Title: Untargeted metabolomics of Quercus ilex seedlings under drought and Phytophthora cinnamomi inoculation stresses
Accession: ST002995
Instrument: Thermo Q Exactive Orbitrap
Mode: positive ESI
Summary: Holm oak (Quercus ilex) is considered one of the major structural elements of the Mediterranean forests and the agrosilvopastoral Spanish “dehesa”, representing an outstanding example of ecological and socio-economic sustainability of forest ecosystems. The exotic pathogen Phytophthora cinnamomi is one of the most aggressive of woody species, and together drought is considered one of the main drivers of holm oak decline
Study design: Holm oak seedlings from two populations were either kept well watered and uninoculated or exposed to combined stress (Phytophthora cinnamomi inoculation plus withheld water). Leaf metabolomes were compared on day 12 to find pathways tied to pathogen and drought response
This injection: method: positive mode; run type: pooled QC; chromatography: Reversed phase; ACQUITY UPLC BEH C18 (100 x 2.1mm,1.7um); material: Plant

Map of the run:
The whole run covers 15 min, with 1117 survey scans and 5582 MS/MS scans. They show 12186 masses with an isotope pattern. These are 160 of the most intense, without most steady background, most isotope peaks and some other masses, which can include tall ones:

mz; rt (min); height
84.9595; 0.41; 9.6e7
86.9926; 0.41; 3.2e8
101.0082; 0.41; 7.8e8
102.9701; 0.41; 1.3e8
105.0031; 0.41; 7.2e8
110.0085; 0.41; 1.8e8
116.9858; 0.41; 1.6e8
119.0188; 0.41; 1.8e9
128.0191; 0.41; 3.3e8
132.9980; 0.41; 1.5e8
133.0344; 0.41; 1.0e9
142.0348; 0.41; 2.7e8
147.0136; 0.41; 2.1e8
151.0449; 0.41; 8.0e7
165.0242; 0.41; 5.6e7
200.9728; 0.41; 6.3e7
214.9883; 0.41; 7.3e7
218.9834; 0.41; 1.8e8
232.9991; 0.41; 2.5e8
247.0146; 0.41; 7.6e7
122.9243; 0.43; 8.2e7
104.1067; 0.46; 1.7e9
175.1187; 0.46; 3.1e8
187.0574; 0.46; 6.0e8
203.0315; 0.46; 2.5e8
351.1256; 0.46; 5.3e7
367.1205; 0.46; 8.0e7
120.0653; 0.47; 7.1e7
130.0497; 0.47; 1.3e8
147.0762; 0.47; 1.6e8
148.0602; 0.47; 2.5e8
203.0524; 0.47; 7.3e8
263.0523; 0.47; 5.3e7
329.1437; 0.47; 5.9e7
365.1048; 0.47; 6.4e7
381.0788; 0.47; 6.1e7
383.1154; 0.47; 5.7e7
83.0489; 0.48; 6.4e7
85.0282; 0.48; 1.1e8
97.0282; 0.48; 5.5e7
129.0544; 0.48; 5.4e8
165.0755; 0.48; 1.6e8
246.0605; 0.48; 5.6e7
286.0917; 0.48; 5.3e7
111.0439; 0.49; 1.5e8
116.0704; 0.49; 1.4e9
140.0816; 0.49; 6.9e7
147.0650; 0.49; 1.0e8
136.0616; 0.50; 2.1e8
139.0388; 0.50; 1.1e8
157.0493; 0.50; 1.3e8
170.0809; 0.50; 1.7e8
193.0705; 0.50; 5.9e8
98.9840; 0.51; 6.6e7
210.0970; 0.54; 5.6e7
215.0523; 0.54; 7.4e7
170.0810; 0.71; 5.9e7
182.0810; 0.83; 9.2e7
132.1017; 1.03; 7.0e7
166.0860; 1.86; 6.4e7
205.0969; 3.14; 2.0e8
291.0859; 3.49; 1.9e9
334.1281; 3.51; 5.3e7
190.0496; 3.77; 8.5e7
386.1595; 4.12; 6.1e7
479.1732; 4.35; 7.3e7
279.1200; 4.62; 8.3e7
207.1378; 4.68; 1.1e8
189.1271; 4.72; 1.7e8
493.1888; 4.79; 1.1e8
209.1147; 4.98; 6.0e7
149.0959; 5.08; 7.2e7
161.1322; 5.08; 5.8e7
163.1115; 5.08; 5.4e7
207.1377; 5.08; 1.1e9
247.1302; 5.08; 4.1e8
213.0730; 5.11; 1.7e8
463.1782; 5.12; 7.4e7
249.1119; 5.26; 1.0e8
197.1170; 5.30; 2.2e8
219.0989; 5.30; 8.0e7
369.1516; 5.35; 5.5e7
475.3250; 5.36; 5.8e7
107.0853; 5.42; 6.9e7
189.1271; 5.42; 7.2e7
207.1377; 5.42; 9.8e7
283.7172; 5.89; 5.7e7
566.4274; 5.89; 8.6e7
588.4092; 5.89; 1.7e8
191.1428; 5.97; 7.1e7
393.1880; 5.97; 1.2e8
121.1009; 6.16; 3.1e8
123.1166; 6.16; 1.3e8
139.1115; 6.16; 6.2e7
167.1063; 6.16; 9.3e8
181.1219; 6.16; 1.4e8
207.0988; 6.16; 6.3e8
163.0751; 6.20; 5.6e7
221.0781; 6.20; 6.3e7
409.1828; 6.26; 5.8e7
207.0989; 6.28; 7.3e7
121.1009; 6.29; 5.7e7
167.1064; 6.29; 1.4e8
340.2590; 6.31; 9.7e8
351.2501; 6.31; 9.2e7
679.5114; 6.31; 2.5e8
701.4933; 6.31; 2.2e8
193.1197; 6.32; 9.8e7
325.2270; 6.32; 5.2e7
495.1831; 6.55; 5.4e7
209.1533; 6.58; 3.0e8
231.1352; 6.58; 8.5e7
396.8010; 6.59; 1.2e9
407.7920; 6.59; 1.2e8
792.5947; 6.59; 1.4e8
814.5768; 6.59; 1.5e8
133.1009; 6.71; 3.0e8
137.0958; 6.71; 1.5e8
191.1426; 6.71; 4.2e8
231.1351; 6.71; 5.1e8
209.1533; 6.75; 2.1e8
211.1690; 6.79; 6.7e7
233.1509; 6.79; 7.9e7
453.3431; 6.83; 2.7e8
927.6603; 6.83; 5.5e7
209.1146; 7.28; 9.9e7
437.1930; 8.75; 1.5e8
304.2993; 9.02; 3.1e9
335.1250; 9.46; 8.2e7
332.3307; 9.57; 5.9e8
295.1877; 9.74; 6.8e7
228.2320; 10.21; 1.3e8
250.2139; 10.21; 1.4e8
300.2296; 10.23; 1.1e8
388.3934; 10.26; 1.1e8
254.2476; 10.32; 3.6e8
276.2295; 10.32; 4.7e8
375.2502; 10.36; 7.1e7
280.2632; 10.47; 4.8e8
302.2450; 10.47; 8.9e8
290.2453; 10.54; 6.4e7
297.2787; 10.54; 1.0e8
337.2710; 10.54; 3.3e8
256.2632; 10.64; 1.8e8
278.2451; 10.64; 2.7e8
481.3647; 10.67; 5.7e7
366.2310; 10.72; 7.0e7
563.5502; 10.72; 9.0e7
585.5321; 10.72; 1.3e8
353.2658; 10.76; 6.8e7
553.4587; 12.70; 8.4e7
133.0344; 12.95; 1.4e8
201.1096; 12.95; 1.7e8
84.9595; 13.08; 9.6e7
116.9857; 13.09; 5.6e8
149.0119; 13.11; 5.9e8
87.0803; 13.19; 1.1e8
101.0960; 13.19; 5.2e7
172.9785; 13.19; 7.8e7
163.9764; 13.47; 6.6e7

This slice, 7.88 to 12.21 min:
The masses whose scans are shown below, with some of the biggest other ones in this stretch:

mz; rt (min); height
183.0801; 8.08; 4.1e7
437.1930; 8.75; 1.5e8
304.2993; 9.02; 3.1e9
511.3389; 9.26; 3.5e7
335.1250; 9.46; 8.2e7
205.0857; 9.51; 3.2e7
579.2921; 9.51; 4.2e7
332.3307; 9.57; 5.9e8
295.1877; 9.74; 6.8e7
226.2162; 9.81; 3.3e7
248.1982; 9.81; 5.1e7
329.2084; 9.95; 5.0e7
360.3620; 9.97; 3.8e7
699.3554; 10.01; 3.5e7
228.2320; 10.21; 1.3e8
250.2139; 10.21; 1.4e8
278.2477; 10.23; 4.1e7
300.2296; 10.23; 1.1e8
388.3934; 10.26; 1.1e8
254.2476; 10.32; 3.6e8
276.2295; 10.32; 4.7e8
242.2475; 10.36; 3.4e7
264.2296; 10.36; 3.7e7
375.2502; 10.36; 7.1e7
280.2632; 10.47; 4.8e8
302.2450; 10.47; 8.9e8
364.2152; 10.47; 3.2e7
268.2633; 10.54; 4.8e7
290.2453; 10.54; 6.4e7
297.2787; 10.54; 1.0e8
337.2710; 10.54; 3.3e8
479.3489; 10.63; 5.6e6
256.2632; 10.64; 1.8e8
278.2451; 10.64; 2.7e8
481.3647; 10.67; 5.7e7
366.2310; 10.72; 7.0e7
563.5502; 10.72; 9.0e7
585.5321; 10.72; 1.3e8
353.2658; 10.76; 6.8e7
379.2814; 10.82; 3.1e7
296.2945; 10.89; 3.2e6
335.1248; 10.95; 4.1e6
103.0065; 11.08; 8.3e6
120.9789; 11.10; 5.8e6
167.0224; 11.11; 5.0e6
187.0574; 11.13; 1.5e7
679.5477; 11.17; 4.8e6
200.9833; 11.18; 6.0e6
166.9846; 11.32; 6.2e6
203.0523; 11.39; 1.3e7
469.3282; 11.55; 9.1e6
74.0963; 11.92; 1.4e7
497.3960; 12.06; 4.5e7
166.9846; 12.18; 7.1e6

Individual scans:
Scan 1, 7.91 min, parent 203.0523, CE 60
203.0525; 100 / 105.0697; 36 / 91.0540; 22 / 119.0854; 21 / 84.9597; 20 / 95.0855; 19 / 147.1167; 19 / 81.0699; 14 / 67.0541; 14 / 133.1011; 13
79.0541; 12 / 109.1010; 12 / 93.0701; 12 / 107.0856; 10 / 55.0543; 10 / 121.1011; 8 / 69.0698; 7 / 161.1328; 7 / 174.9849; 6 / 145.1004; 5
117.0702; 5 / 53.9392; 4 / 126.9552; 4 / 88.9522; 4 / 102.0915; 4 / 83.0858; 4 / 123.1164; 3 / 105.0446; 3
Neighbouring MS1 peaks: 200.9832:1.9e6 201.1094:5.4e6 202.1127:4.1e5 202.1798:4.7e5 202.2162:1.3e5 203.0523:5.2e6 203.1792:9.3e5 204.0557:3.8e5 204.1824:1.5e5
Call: Reads as inorganic or metal-containing ion. A better scan would help confirm this.

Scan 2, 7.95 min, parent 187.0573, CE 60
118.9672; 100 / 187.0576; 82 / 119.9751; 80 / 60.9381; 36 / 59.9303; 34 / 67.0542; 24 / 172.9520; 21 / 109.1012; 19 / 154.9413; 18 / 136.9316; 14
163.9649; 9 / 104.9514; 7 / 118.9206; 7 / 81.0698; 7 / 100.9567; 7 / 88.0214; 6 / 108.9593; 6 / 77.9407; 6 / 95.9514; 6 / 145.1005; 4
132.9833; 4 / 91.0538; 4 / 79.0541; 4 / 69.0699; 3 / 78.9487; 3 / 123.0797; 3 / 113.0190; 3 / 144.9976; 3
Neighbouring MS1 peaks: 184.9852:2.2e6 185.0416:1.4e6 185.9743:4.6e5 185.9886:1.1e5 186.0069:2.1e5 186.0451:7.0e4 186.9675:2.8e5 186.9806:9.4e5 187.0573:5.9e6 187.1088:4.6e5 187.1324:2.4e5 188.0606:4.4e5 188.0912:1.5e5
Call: Reads as inorganic or metal-containing ion.

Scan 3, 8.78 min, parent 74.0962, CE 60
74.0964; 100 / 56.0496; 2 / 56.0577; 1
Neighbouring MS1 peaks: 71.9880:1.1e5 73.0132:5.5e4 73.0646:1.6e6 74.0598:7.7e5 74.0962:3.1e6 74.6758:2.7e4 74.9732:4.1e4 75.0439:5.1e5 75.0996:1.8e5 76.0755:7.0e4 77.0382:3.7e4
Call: Composition C4H12N+; not identified further. A better scan would help confirm this.

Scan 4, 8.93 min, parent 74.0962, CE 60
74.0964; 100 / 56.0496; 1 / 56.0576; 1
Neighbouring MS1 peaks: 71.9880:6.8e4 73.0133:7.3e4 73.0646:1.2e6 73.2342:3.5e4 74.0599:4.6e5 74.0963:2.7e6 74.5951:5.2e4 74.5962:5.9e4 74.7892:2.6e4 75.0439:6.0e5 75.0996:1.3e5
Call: Composition C4H12N+; not identified further. A better scan would help confirm this.

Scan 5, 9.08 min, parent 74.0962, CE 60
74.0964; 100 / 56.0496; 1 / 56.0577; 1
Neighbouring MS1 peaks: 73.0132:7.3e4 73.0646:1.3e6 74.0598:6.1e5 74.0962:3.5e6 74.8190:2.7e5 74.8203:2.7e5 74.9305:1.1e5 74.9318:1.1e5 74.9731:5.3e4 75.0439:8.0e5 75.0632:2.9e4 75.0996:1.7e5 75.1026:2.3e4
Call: Composition C4H12N+; not identified further. A better scan would help confirm this.

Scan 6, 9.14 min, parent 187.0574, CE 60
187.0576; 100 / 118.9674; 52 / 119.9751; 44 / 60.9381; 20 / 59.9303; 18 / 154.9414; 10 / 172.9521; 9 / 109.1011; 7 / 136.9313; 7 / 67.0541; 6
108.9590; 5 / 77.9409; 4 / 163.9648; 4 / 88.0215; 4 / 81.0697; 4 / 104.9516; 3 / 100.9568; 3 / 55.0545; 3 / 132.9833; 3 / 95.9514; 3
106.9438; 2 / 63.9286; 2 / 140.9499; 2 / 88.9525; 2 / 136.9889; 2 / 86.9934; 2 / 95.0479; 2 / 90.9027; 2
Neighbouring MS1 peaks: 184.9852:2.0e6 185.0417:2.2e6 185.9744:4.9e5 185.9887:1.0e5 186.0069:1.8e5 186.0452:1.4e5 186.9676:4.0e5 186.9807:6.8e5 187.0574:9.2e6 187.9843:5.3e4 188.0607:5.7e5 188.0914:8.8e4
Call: Reads as inorganic or metal-containing ion.

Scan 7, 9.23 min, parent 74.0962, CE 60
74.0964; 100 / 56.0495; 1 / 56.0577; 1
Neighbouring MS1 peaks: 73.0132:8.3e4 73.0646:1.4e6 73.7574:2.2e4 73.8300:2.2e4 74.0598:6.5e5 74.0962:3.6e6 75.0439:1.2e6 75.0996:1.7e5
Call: Composition C4H12N+; not identified further. A better scan would help confirm this.

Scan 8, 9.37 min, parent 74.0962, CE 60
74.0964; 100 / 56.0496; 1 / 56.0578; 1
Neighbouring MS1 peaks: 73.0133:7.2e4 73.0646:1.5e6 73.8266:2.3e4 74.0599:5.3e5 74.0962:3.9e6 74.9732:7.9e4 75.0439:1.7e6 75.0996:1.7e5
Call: Composition C4H12N+; not identified further. A better scan would help confirm this.

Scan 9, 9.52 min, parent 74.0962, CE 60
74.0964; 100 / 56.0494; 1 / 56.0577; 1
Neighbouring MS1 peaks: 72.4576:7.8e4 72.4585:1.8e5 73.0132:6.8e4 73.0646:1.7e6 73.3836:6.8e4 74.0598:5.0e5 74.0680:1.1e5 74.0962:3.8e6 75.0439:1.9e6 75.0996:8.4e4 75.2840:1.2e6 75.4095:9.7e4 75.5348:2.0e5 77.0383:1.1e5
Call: Composition C4H12N+; not identified further. A better scan would help confirm this.

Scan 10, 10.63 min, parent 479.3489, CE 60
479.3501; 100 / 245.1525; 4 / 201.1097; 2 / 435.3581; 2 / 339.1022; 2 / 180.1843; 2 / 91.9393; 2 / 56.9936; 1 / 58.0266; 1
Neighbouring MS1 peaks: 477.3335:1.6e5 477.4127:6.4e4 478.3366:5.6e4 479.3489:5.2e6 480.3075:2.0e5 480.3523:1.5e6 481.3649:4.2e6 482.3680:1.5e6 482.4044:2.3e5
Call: Assigned product ions: 435.3581 C29H48NaO+, 245.1525 C16H21O2+. [M+Na]+ of C30H48O3; best candidate, uncertain: Betulinic Acid, C=C(C)C1CCC2(C(=O)O)CCC3(C)C(CCC4C5(C)CCC(O)C(C)(C)C5CCC43C)C12.

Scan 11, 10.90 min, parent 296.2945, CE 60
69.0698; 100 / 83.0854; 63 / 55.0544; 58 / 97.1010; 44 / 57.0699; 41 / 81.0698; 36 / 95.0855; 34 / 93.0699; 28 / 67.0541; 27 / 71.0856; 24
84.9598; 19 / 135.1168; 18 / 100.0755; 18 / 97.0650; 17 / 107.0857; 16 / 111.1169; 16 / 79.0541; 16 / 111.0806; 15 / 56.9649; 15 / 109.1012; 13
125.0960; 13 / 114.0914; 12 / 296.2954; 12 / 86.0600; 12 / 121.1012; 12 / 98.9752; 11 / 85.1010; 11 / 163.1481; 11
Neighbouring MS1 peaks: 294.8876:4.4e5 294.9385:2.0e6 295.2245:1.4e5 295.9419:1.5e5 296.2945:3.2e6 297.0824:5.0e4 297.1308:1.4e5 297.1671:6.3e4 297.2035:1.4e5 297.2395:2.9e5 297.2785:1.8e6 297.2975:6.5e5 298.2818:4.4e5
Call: Fragment formulas: 83.0854 C6H11+, 69.0698 C5H9+. A weak lead: FA 19:1 amide, C19H37NO, [M+H]+.

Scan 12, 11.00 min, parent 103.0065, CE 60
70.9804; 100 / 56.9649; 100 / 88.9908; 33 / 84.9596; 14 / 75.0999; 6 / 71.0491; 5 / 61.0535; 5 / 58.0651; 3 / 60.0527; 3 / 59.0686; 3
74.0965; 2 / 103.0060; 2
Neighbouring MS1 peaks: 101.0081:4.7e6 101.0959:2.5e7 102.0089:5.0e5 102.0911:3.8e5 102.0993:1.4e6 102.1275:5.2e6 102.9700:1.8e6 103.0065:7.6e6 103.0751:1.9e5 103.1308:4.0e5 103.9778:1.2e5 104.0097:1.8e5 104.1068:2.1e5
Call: Reads as calcium adduct ion (CaC2H7O2+).

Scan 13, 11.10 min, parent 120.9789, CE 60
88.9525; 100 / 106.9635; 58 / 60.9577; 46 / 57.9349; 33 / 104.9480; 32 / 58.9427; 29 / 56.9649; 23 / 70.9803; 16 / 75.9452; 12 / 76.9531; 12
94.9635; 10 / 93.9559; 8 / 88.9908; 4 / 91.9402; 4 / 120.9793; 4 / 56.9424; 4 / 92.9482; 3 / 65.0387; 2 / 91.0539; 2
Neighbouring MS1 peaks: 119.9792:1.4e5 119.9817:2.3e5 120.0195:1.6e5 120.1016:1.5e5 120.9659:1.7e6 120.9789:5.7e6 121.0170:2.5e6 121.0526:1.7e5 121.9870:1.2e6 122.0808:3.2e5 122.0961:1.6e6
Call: Reads as inorganic or metal-containing ion.

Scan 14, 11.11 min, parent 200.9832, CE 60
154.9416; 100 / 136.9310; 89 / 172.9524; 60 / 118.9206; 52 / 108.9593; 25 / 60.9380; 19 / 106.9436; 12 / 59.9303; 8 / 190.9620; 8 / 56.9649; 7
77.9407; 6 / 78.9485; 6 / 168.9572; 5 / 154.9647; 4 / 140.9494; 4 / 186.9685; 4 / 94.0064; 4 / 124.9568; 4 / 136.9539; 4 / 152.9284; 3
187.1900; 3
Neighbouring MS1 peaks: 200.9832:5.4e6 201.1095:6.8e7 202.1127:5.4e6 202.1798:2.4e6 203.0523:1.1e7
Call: Reads as inorganic or metal-containing ion. The spectrum may be mixed.

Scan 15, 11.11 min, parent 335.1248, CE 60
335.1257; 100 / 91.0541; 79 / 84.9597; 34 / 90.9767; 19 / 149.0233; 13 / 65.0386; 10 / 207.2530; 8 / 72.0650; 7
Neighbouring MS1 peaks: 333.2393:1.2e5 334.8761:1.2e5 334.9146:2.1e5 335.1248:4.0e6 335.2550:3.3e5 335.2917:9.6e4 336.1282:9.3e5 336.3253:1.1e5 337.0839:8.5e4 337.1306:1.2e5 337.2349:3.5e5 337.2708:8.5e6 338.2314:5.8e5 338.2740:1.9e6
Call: Fragment formulas: 149.0233 C8H5O3+, 91.0541 C7H7+. Likely Benzyl butyl phthalate, CCCCOC(=O)c1ccccc1C(=O)OCc1ccccc1 or a close isomer (C19H20O4, [M+Na]+). Likely class: Benzene and substituted derivatives.

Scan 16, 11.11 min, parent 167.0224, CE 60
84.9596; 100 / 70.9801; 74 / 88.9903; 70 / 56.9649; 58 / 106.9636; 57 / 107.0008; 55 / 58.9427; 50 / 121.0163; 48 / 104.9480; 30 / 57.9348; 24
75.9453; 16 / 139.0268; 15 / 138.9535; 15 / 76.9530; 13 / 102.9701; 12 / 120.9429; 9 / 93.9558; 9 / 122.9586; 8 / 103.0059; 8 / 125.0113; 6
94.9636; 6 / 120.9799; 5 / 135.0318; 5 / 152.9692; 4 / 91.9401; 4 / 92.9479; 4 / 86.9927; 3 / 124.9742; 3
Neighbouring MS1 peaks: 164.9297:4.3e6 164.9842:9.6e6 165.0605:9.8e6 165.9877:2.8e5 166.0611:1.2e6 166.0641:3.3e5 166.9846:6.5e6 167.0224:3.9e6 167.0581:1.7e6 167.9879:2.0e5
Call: Reads as inorganic or metal-containing ion. The spectrum may be mixed.

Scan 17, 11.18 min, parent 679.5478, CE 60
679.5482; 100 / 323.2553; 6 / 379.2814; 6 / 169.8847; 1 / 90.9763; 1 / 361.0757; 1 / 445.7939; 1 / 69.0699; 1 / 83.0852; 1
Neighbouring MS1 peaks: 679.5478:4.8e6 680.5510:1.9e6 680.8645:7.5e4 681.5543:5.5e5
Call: Low-mass fragments fit 83.0852 C6H11+, 69.0699 C5H9+. Tentative formulas, best first: C39H76NaO7+ 0.43.

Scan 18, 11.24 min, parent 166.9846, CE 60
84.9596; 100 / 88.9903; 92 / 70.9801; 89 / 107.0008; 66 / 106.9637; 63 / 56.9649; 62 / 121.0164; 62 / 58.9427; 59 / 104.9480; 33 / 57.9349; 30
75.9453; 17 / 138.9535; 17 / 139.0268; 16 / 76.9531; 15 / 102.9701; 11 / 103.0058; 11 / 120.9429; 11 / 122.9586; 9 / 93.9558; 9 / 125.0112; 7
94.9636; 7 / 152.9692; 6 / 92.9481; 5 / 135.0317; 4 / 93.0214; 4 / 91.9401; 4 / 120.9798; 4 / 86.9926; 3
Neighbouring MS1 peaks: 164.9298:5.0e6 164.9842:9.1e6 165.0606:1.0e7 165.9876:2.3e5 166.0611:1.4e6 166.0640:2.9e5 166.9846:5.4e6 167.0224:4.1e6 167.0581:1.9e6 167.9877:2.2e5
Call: Reads as inorganic or metal-containing ion. The spectrum may be mixed.

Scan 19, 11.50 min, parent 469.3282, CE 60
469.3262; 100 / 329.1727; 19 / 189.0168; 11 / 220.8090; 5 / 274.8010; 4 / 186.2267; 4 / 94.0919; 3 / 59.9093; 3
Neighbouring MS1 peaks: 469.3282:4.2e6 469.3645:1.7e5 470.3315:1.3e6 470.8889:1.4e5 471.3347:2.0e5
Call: [M+Na]+ of C28H46O4; a weak lead is Didecyl phthalate, CCCCCCCCCCOC(=O)c1ccccc1C(=O)OCCCCCCCCCC or something close to it.

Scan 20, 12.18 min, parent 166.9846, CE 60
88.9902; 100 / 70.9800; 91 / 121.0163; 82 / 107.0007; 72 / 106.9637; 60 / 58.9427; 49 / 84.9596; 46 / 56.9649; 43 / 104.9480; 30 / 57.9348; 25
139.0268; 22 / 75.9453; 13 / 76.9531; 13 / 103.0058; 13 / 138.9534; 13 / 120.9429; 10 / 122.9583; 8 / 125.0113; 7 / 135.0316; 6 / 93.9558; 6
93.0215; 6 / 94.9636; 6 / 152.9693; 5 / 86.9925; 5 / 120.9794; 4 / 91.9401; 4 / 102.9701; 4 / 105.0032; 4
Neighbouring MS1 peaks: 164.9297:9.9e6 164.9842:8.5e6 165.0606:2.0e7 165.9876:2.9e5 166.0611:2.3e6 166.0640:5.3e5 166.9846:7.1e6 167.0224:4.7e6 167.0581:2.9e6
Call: Reads as inorganic or metal-containing ion. The spectrum may be mixed.

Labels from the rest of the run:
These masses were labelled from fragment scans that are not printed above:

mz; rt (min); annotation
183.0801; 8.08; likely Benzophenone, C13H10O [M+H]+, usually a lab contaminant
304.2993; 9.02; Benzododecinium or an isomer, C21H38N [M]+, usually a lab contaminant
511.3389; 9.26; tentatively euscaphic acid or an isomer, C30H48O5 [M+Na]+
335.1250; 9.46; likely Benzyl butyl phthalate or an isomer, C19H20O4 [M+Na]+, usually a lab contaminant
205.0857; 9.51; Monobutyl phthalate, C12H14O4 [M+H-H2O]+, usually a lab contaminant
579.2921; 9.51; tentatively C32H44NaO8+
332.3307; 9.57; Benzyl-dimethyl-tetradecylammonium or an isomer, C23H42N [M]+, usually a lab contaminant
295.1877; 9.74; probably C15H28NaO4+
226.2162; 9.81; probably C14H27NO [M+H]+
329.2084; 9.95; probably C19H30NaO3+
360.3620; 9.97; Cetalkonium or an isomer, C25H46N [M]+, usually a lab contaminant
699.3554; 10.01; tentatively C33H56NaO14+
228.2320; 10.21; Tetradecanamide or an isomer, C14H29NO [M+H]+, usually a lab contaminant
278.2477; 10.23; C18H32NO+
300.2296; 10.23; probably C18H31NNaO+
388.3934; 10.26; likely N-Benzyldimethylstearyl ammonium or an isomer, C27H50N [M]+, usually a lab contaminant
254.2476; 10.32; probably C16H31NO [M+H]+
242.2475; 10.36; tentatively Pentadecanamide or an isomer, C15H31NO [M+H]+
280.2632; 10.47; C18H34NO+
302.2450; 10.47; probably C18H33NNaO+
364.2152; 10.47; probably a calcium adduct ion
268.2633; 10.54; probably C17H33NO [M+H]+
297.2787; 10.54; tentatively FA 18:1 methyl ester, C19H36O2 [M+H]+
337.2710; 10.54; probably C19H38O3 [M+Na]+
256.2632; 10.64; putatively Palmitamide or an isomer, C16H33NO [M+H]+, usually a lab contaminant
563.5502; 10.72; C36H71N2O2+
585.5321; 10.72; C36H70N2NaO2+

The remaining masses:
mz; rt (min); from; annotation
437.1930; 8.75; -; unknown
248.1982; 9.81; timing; probably [M+Na]+ of the molecule that gives 226.2162 (C14H27NO)
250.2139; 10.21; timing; probably [M+Na]+ of the molecule that gives 228.2320 (Tetradecanamide or an isomer), usually a lab contaminant
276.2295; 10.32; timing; probably [M+Na]+ of the molecule that gives 254.2476 (C16H31NO)
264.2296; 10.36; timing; probably [M+Na]+ of the molecule that gives 242.2475 (tentatively Pentadecanamide or an isomer)
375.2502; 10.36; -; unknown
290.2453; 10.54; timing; probably [M+Na]+ of the molecule that gives 268.2633 (C17H33NO)
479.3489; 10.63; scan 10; tentatively Betulinic Acid, C30H48O3 [M+Na]+
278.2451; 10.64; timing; probably [M+Na]+ of the molecule that gives 256.2632 (putatively Palmitamide or an isomer), usually a lab contaminant
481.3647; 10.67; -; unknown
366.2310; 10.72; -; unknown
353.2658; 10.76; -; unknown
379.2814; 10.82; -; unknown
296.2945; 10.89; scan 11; tentatively FA 19:1 amide, C19H37NO [M+H]+, usually a lab contaminant
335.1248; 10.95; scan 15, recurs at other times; likely Benzyl butyl phthalate or an isomer, C19H20O4 [M+Na]+, usually a lab contaminant (perhaps background, or a peak's tail)
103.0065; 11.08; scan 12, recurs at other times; probably a calcium adduct ion (perhaps background, or a peak's tail)
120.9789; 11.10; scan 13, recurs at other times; probably an inorganic or metal-containing ion (perhaps background, or a peak's tail)
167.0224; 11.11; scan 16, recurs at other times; probably an inorganic or metal-containing ion (perhaps background, or a peak's tail)
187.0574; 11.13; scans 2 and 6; probably an inorganic or metal-containing ion
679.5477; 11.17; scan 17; unknown
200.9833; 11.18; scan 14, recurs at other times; probably an inorganic or metal-containing ion (perhaps background, or a peak's tail)
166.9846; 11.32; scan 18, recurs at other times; probably an inorganic or metal-containing ion (perhaps background, or a peak's tail)
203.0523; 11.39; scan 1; probably an inorganic or metal-containing ion
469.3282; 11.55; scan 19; tentatively Didecyl phthalate or an isomer, C28H46O4 [M+Na]+, usually a lab contaminant
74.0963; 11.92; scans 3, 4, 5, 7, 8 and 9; probably C4H12N+
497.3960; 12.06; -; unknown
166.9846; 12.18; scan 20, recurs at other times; probably an inorganic or metal-containing ion (perhaps background, or a peak's tail)

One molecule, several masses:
- At 9.81 min, 2 masses probably come from one molecule, C14H27NO: 226.2162 [M+H]+ and 248.1982 [M+Na]+.
- At 10.21 min, 2 masses probably come from one molecule, Tetradecanamide or an isomer (C14H29NO), usually a lab contaminant: 228.2320 [M+H]+ and 250.2139 [M+Na]+.
- At 10.32 min, 2 masses probably come from one molecule, C16H31NO: 254.2476 [M+H]+ and 276.2295 [M+Na]+.
- At 10.36 min, 2 masses probably come from one molecule, tentatively Pentadecanamide or an isomer (C15H31NO): 242.2475 [M+H]+ and 264.2296 [M+Na]+.
- At 10.54 min, 2 masses probably come from one molecule, C17H33NO: 268.2633 [M+H]+ and 290.2453 [M+Na]+.
- At 10.64 min, 2 masses probably come from one molecule, putatively Palmitamide or an isomer (C16H33NO), usually a lab contaminant: 256.2632 [M+H]+ and 278.2451 [M+Na]+.